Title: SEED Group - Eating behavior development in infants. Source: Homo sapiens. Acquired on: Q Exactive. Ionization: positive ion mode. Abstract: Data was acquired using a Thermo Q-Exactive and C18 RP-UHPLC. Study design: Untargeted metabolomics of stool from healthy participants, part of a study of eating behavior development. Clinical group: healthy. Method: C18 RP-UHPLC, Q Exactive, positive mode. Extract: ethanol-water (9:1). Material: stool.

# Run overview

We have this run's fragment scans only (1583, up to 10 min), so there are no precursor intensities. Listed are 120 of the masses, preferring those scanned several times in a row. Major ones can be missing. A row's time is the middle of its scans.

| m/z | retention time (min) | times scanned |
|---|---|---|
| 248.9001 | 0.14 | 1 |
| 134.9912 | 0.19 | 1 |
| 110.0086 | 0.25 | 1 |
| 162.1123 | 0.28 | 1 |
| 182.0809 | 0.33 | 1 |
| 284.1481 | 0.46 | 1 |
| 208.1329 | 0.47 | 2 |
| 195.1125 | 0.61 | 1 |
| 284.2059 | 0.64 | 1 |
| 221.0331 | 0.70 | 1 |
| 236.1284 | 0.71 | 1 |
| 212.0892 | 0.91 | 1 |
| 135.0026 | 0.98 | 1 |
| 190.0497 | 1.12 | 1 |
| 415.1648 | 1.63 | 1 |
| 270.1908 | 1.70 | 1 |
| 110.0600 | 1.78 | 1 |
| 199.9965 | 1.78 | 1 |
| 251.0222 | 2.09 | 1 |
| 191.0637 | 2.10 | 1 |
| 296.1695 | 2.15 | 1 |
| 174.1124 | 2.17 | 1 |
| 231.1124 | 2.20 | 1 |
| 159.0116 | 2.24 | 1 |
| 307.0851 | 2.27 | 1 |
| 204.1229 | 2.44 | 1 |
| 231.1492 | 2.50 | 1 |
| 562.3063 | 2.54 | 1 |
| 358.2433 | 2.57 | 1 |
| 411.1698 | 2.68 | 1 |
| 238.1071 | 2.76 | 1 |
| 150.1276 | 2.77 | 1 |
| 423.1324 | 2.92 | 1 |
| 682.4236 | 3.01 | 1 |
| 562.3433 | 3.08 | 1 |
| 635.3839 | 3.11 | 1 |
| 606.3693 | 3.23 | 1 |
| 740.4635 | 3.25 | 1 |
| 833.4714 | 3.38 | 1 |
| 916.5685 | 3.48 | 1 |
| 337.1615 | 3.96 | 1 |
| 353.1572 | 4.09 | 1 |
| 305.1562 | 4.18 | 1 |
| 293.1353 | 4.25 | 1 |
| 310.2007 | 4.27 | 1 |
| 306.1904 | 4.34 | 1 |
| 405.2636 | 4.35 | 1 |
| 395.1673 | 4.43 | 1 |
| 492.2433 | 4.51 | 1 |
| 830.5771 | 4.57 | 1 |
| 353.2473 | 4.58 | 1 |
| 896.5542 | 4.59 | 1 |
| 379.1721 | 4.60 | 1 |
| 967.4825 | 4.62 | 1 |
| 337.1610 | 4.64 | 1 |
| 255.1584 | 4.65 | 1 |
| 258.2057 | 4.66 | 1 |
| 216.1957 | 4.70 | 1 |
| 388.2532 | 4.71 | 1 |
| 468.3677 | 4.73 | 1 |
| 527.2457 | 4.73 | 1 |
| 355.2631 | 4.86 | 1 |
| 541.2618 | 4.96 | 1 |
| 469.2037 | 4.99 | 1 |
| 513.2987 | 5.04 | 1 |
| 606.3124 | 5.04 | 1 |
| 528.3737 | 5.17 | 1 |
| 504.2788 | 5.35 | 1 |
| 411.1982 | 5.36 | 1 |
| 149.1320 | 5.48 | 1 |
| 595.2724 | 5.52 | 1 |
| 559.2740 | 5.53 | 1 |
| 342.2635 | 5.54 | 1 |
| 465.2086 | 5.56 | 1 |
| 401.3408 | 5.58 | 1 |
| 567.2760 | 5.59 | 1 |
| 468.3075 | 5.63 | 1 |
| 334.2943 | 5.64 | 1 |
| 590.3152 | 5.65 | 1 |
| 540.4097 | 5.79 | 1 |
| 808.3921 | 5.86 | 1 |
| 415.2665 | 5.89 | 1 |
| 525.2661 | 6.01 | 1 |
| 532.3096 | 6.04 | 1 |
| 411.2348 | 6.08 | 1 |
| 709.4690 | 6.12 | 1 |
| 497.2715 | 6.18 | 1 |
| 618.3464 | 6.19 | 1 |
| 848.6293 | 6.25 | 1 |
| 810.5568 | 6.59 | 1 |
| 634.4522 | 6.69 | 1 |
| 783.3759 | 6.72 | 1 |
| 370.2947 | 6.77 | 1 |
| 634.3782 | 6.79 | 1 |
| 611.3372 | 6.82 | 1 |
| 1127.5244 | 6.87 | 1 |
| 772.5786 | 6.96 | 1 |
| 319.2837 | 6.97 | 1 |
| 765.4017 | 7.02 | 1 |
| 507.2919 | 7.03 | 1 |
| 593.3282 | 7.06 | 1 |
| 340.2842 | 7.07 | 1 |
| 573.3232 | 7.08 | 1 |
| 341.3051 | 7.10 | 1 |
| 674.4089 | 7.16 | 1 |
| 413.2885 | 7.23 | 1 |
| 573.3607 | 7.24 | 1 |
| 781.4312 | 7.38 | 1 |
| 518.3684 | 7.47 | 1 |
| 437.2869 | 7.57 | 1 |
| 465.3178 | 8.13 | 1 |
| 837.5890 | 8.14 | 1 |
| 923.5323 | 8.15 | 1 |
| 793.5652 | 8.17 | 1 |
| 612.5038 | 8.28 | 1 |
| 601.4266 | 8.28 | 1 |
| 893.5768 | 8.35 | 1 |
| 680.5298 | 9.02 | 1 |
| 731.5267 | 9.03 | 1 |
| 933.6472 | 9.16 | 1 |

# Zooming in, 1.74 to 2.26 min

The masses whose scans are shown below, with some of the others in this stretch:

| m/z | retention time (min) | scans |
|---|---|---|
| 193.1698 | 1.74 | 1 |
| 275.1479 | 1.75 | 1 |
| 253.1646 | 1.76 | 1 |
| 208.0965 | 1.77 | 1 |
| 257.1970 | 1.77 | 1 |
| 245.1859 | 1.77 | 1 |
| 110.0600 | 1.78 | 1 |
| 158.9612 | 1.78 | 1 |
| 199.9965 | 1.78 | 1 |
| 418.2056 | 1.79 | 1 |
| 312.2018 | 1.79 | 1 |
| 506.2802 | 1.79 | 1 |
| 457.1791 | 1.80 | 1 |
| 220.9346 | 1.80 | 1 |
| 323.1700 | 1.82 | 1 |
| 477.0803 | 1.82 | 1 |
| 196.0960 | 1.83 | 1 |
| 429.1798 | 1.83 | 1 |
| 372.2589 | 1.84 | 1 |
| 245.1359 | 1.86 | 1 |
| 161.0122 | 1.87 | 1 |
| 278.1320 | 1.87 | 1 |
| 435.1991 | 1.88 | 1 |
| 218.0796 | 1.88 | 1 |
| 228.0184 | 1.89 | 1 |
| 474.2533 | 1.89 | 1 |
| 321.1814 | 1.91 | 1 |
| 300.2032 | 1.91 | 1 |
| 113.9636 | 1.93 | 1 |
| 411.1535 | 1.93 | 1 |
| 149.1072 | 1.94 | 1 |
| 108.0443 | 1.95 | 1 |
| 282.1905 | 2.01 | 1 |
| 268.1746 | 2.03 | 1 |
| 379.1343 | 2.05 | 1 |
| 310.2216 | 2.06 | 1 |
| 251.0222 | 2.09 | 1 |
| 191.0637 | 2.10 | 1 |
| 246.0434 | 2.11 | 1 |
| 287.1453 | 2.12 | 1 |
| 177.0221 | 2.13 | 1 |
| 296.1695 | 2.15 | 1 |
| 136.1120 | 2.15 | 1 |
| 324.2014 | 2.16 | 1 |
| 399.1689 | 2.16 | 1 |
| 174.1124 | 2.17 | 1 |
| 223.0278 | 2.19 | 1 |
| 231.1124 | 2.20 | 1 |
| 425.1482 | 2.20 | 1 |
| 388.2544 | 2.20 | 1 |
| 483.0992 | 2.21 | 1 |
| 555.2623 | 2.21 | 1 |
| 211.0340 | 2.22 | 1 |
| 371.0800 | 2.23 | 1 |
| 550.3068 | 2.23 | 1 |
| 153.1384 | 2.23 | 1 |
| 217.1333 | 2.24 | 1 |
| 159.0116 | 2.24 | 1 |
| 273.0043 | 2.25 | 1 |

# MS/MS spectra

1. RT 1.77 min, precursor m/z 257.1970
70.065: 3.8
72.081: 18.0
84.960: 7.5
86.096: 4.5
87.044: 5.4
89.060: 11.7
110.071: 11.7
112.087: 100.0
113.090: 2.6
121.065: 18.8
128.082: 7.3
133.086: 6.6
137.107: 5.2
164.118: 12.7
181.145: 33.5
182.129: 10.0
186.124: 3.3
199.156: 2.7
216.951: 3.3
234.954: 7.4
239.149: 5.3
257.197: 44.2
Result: Formula candidates: C12H25N4O2+, score 0.87. Top candidate: [M+H]+ of C12H24N4O2. If C12H25N4O2+: assigned ions: 182.129 C9H16N3O+, 181.145 C9H17N4+, 164.118 C9H14N3+, 137.107 C8H13N2+, 128.082 C5H10N3O+, 121.065 C8H9O+, 112.087 C5H10N3+, 110.071 C5H8N3+, 87.044 C4H7O2+, 86.096 C5H12N+, 72.081 C4H10N+. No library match.

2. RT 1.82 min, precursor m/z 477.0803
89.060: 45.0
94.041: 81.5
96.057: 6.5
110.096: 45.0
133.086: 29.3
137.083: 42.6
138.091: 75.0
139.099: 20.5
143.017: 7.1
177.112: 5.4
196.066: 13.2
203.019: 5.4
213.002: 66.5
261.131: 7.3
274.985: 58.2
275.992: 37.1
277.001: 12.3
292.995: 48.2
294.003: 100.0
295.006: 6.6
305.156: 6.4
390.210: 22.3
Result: Small ions: 138.091 C8H12NO+, 110.096 C7H12N+, 89.060 C4H9O2+. Formula candidates: C17H21N2O12S+, score 0.12. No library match.

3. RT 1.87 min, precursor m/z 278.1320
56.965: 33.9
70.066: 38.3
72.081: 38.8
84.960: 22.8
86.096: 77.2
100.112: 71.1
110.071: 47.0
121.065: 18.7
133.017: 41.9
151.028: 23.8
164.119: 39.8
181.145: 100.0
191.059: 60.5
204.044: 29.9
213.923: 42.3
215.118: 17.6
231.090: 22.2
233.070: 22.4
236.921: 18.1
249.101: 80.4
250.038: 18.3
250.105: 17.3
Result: Small ions: 121.065 C8H9O+, 100.112 C6H14N+, 86.096 C5H12N+, 72.081 C4H10N+, 70.066 C4H8N+. Formula: undetermined. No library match.

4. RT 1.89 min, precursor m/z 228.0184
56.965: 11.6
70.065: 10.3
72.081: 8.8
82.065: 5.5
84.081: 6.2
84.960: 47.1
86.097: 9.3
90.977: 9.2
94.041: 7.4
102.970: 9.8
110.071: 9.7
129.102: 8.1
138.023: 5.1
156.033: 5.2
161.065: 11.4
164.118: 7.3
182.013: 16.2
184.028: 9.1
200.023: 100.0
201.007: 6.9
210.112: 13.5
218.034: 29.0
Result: Losses from the precursor: CO to 200.023, CH2O2 to 182.013. Small ions: 72.081 C4H10N+, 70.065 C4H8N+. Formula: undetermined. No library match.

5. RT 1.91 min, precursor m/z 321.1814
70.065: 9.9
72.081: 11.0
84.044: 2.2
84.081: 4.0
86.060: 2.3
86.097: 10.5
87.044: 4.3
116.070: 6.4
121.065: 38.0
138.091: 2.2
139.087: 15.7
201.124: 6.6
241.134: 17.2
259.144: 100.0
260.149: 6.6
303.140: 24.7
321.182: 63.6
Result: Formula candidates: C17H25N2O4+, score 0.75. Top candidate: [M+H]+ of C17H24N2O4. If C17H25N2O4+: assigned product ions: 259.144 C15H19N2O2+, 241.134 C15H17N2O+, 201.124 C9H17N2O3+, 139.087 C7H11N2O+, 121.065 C8H9O+, 116.070 C5H10NO2+, 87.044 C4H7O2+, 86.097 C5H12N+, 84.081 C5H10N+, 72.081 C4H10N+, 70.065 C4H8N+. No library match.

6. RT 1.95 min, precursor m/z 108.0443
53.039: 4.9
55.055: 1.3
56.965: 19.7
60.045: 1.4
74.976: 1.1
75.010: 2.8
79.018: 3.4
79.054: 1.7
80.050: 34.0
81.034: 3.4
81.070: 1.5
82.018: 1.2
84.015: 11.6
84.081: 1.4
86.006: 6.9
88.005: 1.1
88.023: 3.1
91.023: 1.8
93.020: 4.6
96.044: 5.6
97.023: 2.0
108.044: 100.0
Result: Likely formula C6H5NO ([M+H]+, ion C6H6NO+).
Fragment ions: m/z 53.039 C4H5+ (loss of C2HNO); m/z 79.018 C5H3O+ (loss of CH3N); m/z 80.050 C5H6N+ (loss of CO); m/z 81.034 C5H5O+ (loss of HCN); m/z 93.020 C5H3NO+•; m/z 108.044 C6H6NO+ precursor

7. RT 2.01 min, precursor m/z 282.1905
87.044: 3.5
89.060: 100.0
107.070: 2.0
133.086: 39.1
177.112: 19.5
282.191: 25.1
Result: [M+NH4]+ of C12H24O6, probably 18-Crown-6, C1COCCOCCOCCOCCOCCO1.
Fragment ions: m/z 89.060 C4H9O2+; m/z 177.112 C8H17O4+; m/z 282.191 C12H28NO6+ precursor
Ranked candidates for C12H24O6 [M+NH4]+: 18-Crown-6, C1COCCOCCOCCOCCOCCO1 0.79; not listed 0.21

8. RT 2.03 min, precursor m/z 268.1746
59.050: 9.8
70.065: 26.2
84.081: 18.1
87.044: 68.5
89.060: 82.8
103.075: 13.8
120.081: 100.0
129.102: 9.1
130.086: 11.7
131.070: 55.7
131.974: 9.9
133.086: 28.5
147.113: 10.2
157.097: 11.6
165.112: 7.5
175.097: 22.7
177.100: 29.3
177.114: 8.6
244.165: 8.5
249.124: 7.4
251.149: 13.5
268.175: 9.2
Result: Ion formula probably C11H26NO6+. A better scan would help confirm this.
Fragment ions: m/z 59.050 C3H7O+; m/z 87.044 C4H7O2+; m/z 89.060 C4H9O2+; m/z 103.075 C5H11O2+; m/z 131.070 C6H11O3+; m/z 165.112 C7H17O4+; m/z 175.097 C8H15O4+; m/z 251.149 C11H23O6+ (loss of NH3); m/z 268.175 C11H26NO6+ precursor

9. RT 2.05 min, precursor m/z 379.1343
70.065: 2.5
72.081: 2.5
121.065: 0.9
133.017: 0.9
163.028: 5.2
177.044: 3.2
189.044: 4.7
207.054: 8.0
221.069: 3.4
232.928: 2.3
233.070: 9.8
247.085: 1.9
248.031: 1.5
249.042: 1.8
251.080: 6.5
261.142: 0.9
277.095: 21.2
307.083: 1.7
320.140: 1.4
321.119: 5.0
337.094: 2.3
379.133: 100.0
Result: Small ions: 72.081 C4H10N+, 70.065 C4H8N+. Formula: undetermined. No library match.

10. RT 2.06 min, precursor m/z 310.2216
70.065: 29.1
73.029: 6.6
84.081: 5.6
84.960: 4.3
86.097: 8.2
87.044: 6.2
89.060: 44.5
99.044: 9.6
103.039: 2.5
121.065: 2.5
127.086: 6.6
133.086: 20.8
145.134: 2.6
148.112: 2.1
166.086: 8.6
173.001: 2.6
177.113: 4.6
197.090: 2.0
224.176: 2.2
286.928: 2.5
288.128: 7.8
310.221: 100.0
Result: Ion formula probably C14H32NO6+. A better scan would help confirm this.
Fragment ions: m/z 70.065 C4H8N+; m/z 73.029 C3H5O2+; m/z 84.081 C5H10N+; m/z 86.097 C5H12N+; m/z 87.044 C4H7O2+; m/z 89.060 C4H9O2+; m/z 99.044 C5H7O2+; m/z 103.039 C4H7O3+; m/z 121.065 C8H9O+; m/z 148.112 C10H14N+; m/z 166.086 C9H12NO2+; m/z 177.113 C8H17O4+; m/z 310.221 C14H32NO6+ precursor

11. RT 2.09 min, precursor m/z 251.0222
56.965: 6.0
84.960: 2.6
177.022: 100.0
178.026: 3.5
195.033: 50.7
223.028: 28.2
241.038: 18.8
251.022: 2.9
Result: Likely calcium adduct ion: CaC10H11O5+.

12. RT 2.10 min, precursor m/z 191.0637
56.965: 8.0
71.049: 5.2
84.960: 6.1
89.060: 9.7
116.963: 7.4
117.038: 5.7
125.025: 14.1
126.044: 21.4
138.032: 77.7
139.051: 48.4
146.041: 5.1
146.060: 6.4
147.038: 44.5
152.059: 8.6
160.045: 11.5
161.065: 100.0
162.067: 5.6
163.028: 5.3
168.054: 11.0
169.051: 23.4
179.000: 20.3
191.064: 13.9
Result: Formula: undetermined. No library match.

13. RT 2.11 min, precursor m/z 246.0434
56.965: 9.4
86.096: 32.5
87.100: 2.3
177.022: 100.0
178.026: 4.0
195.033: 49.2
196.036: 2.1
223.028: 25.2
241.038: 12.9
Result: Likely calcium adduct ion: CaC11H12NO3+.

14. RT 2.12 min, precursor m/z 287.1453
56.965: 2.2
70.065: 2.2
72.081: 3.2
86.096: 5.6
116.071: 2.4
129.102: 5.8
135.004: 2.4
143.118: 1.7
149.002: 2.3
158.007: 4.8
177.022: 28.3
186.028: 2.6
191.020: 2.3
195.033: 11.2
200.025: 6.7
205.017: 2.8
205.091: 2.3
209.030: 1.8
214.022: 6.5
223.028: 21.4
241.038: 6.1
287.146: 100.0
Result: Small ions: 86.096 C5H12N+, 72.081 C4H10N+, 70.065 C4H8N+. Formula: undetermined. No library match.

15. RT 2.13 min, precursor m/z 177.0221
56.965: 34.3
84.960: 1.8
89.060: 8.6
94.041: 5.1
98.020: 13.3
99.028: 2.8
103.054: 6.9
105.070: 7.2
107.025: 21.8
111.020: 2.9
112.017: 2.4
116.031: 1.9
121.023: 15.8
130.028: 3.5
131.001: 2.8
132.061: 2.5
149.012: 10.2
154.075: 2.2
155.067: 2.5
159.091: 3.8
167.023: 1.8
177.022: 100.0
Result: Small ions: 89.060 C4H9O2+. Formula: undetermined. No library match.

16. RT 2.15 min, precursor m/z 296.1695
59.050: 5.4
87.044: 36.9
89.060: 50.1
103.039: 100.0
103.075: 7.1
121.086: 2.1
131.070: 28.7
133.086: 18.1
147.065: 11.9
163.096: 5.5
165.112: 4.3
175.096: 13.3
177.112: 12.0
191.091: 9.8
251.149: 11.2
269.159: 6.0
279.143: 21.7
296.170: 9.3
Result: [M+NH4]+ of C12H22O7; best candidate, uncertain: 1,4,7,10,13,16-hexaoxacyclooctadecan-2-one, O=C1COCCOCCOCCOCCOCCO1.
Fragment ions: m/z 59.050 C3H7O+; m/z 87.044 C4H7O2+; m/z 89.060 C4H9O2+; m/z 103.039 C4H7O3+; m/z 103.075 C5H11O2+; m/z 131.070 C6H11O3+; m/z 147.065 C6H11O4+; m/z 163.096 C7H15O4+; m/z 165.112 C7H17O4+; m/z 175.096 C8H15O4+; m/z 177.112 C8H17O4+; m/z 191.091 C8H15O5+; m/z 251.149 C11H23O6+ (loss of CH3NO); m/z 269.159 C11H25O7+ (loss of HCN); m/z 279.143 C12H23O7+ (loss of NH3); m/z 296.170 C12H26NO7+ precursor
Ranked candidates for C12H22O7 [M+NH4]+: 1,4,7,10,13,16-hexaoxacyclooctadecan-2-one, O=C1COCCOCCOCCOCCOCCO1 0.66; not listed 0.34

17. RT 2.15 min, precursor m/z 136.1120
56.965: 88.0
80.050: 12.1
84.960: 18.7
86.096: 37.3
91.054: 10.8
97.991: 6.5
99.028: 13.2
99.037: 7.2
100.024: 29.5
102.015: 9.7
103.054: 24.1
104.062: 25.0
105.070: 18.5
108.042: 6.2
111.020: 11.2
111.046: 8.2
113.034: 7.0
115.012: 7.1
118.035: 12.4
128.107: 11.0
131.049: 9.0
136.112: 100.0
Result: The ion is C9H14N+.

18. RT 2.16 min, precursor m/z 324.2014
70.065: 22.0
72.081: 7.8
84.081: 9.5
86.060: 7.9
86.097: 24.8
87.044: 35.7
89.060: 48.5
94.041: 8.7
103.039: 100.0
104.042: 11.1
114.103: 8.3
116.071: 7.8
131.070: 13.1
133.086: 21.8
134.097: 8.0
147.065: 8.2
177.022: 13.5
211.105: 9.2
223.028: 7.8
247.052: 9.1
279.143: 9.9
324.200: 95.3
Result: [M+CH3CN+H]+ of C12H26O7; best candidate, uncertain: Hexaethylene glycol, OCCOCCOCCOCCOCCOCCO. This ion alone may not settle the call.
Fragment ions: m/z 70.065 C4H8N+; m/z 72.081 C4H10N+; m/z 84.081 C5H10N+; m/z 86.060 C4H8NO+; m/z 86.097 C5H12N+; m/z 87.044 C4H7O2+; m/z 89.060 C4H9O2+; m/z 103.039 C4H7O3+; m/z 116.071 C5H10NO2+; m/z 131.070 C6H11O3+; m/z 134.097 C9H12N+; m/z 147.065 C6H11O4+; m/z 279.143 C12H23O7+ (loss of C2H7N); m/z 324.200 C14H30NO7+ precursor

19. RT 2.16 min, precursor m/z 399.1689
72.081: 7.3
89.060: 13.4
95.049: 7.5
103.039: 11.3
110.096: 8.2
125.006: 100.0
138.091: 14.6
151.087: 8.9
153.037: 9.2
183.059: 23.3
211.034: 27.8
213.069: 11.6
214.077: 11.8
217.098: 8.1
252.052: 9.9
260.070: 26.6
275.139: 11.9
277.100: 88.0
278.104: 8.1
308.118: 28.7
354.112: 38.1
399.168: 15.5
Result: Losses from the precursor: C2H7N to 354.112. Small ions: 151.087 C8H11N2O+, 138.091 C8H12NO+, 110.096 C7H12N+, 103.039 C4H7O3+, 95.049 C6H7O+, 89.060 C4H9O2+, 72.081 C4H10N+. Formula candidates: C17H27N4O5S+, score 0.16. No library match.

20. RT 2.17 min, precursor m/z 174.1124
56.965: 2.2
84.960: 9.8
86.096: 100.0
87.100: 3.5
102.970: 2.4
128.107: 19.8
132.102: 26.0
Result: [M+H]+ of C8H15NO3; a weak lead is N-acetyl-l-leucine, CC(=O)NC(CC(C)C)C(=O)O or something close to it.
Fragment ions: m/z 86.096 C5H12N+ (loss of C3H4O3); m/z 128.107 C7H14NO+ (loss of CH2O2); m/z 132.102 C6H14NO2+ (loss of C2H2O)

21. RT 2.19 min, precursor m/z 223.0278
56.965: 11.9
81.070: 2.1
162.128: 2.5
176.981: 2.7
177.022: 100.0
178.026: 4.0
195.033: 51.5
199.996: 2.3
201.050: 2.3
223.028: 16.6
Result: Likely calcium adduct ion: CaC9H11O4+.

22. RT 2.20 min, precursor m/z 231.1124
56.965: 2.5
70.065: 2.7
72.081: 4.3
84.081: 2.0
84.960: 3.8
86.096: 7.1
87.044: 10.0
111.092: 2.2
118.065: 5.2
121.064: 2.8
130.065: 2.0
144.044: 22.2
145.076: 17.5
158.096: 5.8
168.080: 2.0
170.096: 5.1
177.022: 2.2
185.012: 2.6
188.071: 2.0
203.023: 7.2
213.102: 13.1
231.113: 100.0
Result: The ion is C13H15N2O2+. Class: Indoles and derivatives.
Fragment ions: m/z 70.065 C4H8N+; m/z 72.081 C4H10N+; m/z 84.081 C5H10N+; m/z 87.044 C4H7O2+; m/z 111.092 C6H11N2+; m/z 118.065 C8H8N+; m/z 121.064 C8H9O+; m/z 130.065 C9H8N+; m/z 144.044 C9H6NO+ (loss of C4H9NO); m/z 145.076 C9H9N2+ (loss of C4H6O2); m/z 158.096 C11H12N+ (loss of C2H3NO2); m/z 168.080 C12H10N+ (loss of CH5NO2); m/z 170.096 C12H12N+ (loss of CH3NO2); m/z 188.071 C11H10NO2+ (loss of C2H5N); m/z 213.102 C13H13N2O+ (loss of H2O); m/z 231.113 C13H15N2O2+ precursor

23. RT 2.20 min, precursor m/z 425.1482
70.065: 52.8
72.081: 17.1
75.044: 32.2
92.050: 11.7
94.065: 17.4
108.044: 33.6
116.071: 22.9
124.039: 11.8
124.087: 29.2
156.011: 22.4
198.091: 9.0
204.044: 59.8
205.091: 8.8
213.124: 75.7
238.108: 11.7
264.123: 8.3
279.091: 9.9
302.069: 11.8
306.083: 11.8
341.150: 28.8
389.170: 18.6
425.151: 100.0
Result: Likely formula C18H24N4O6S ([M+H]+, ion C18H25N4O6S+).
Fragment ions: m/z 70.065 C4H8N+; m/z 72.081 C4H10N+; m/z 75.044 C3H7O2+; m/z 92.050 C6H6N+; m/z 94.065 C6H8N+; m/z 108.044 C6H6NO+; m/z 116.071 C5H10NO2+; m/z 124.039 C6H6NO2+; m/z 124.087 C6H10N3+; m/z 156.011 C6H6NO2S+; m/z 205.091 C12H15NS+•; m/z 213.124 C10H17N2O3+; m/z 238.108 C12H16NO4+; m/z 264.123 C14H18NO4+; m/z 279.091 C12H15N4O2S+; m/z 302.069 C12H16NO6S+; m/z 306.083 C14H14N2O6+•; m/z 425.151 C18H25N4O6S+ precursor
Ranked candidates for C18H24N4O6S [M+H]+: Cc1cc(C)nc(NS(=O)(=O)c2ccc(NC3OC(C)C(O)C(O)C3O)cc2)n1 (in silico) 0.22; not listed 0.78

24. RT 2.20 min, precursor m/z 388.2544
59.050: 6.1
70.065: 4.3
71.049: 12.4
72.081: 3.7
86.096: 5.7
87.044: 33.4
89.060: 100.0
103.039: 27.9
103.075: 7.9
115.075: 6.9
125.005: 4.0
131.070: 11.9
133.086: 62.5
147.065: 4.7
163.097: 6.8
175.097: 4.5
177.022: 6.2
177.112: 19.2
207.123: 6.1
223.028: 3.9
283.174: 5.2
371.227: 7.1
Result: [M+NH4]+ of C16H34O9, probably Octaethylene glycol, OCCOCCOCCOCCOCCOCCOCCOCCO.
Fragment ions: m/z 59.050 C3H7O+; m/z 71.049 C4H7O+; m/z 87.044 C4H7O2+; m/z 89.060 C4H9O2+; m/z 103.039 C4H7O3+; m/z 103.075 C5H11O2+; m/z 115.075 C6H11O2+; m/z 131.070 C6H11O3+; m/z 147.065 C6H11O4+; m/z 163.097 C7H15O4+; m/z 175.097 C8H15O4+; m/z 177.112 C8H17O4+; m/z 207.123 C9H19O5+; m/z 283.174 C12H27O7+; m/z 371.227 C16H35O9+ (loss of NH3)
Ranked candidates for C16H34O9 [M+NH4]+: Octaethylene glycol, OCCOCCOCCOCCOCCOCCOCCOCCO 0.83; not listed 0.17

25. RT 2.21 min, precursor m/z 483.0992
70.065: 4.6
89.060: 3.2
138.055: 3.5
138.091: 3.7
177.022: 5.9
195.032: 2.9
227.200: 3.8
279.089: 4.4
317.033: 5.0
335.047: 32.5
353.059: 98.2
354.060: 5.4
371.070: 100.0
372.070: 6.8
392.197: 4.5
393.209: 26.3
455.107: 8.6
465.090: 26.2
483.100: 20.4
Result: Losses from the precursor: H2O to 465.090. Formula candidates: C21H20N2NaO10+, score 0.61; C21H18F3N2O8+, score 0.08. Top candidate: [M+Na]+ of C21H20N2O10. If C21H20N2NaO10+: assigned product ions: 465.090 C21H18N2NaO9+, 455.107 C20H20N2NaO9+, 353.059 C12H14N2NaO9+, 335.047 C12H12N2NaO8+, 279.089 C18H12N2Na+, 70.065 C4H8N+. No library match.

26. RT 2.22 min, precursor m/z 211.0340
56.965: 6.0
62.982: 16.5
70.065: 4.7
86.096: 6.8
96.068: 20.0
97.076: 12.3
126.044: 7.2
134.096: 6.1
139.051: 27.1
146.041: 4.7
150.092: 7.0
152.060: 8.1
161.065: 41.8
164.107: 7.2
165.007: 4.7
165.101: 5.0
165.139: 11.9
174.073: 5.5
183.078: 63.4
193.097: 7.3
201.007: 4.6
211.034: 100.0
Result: Formula: undetermined. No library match.

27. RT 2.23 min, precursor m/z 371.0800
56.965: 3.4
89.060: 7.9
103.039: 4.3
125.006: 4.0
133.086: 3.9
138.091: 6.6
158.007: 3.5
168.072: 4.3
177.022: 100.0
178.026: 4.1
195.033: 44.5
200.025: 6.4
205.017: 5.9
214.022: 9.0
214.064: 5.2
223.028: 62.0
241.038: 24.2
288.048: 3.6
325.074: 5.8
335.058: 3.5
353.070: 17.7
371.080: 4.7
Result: Reads as metal adduct ion. A better scan would help confirm this.

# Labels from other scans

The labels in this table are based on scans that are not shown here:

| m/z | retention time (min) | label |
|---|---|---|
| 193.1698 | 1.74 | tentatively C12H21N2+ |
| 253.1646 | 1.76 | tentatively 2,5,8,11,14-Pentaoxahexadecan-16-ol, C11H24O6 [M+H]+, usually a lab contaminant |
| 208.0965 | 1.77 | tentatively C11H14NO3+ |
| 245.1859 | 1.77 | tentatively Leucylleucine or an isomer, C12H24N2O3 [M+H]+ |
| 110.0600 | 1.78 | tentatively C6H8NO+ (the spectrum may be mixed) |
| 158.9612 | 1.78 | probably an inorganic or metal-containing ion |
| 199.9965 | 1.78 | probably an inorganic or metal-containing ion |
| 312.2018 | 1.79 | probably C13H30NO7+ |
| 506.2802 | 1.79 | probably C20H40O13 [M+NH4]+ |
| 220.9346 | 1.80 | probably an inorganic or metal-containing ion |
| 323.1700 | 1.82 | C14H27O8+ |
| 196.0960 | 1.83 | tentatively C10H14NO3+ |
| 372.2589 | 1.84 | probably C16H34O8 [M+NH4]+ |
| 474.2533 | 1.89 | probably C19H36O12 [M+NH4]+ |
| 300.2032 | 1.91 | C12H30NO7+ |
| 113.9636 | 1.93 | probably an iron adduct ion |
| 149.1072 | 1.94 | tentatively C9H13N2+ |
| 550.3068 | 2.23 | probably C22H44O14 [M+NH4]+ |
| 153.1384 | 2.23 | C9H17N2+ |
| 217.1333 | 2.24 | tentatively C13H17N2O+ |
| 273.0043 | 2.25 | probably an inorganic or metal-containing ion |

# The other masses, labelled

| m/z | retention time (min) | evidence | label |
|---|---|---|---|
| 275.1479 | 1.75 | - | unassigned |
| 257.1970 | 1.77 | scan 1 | unassigned |
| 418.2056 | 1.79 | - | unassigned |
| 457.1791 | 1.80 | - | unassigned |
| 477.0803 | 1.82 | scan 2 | unassigned |
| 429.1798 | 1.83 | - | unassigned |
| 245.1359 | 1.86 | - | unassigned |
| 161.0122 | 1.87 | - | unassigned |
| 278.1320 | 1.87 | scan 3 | unassigned |
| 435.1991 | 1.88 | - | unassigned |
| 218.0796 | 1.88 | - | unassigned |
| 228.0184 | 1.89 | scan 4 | unassigned |
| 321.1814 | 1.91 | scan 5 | unassigned |
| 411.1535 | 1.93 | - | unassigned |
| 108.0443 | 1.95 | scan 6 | probably C6H5NO [M+H]+ |
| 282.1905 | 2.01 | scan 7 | likely 18-Crown-6, C12H24O6 [M+NH4]+, usually a lab contaminant |
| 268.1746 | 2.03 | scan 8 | tentatively C11H26NO6+ |
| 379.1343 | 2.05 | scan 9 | unassigned |
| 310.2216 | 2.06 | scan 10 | tentatively C14H32NO6+ |
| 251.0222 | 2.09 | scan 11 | probably a calcium adduct ion |
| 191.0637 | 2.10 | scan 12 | unassigned |
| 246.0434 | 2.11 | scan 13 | probably a calcium adduct ion |
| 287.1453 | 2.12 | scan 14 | unassigned |
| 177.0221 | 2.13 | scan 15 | unassigned |
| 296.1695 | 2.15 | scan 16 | tentatively 1,4,7,10,13,16-hexaoxacyclooctadecan-2-one, C12H22O7 [M+NH4]+, usually a lab contaminant |
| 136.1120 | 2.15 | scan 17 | probably C9H14N+ |
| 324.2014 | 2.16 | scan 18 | tentatively Hexaethylene glycol, C12H26O7 [M+CH3CN+H]+, usually a lab contaminant |
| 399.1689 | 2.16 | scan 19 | unassigned |
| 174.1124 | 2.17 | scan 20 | tentatively N-acetyl-l-leucine or an isomer, C8H15NO3 [M+H]+ |
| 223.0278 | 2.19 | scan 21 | probably a calcium adduct ion |
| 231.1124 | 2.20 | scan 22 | C13H15N2O2+ |
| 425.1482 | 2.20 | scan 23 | probably C18H24N4O6S [M+H]+ |
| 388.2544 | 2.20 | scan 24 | likely Octaethylene glycol, C16H34O9 [M+NH4]+, usually a lab contaminant |
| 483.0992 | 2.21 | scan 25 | unassigned |
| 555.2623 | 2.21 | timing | probably [M+Na]+ of the molecule that gives 550.3068 (C22H44O14) |
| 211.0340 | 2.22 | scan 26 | unassigned |
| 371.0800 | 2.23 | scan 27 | probably a metal adduct ion |
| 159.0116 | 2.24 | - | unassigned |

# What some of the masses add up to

- At 2.23 min, 2 masses probably come from one molecule, C22H44O14: 550.3068 [M+NH4]+ and 555.2623 [M+Na]+.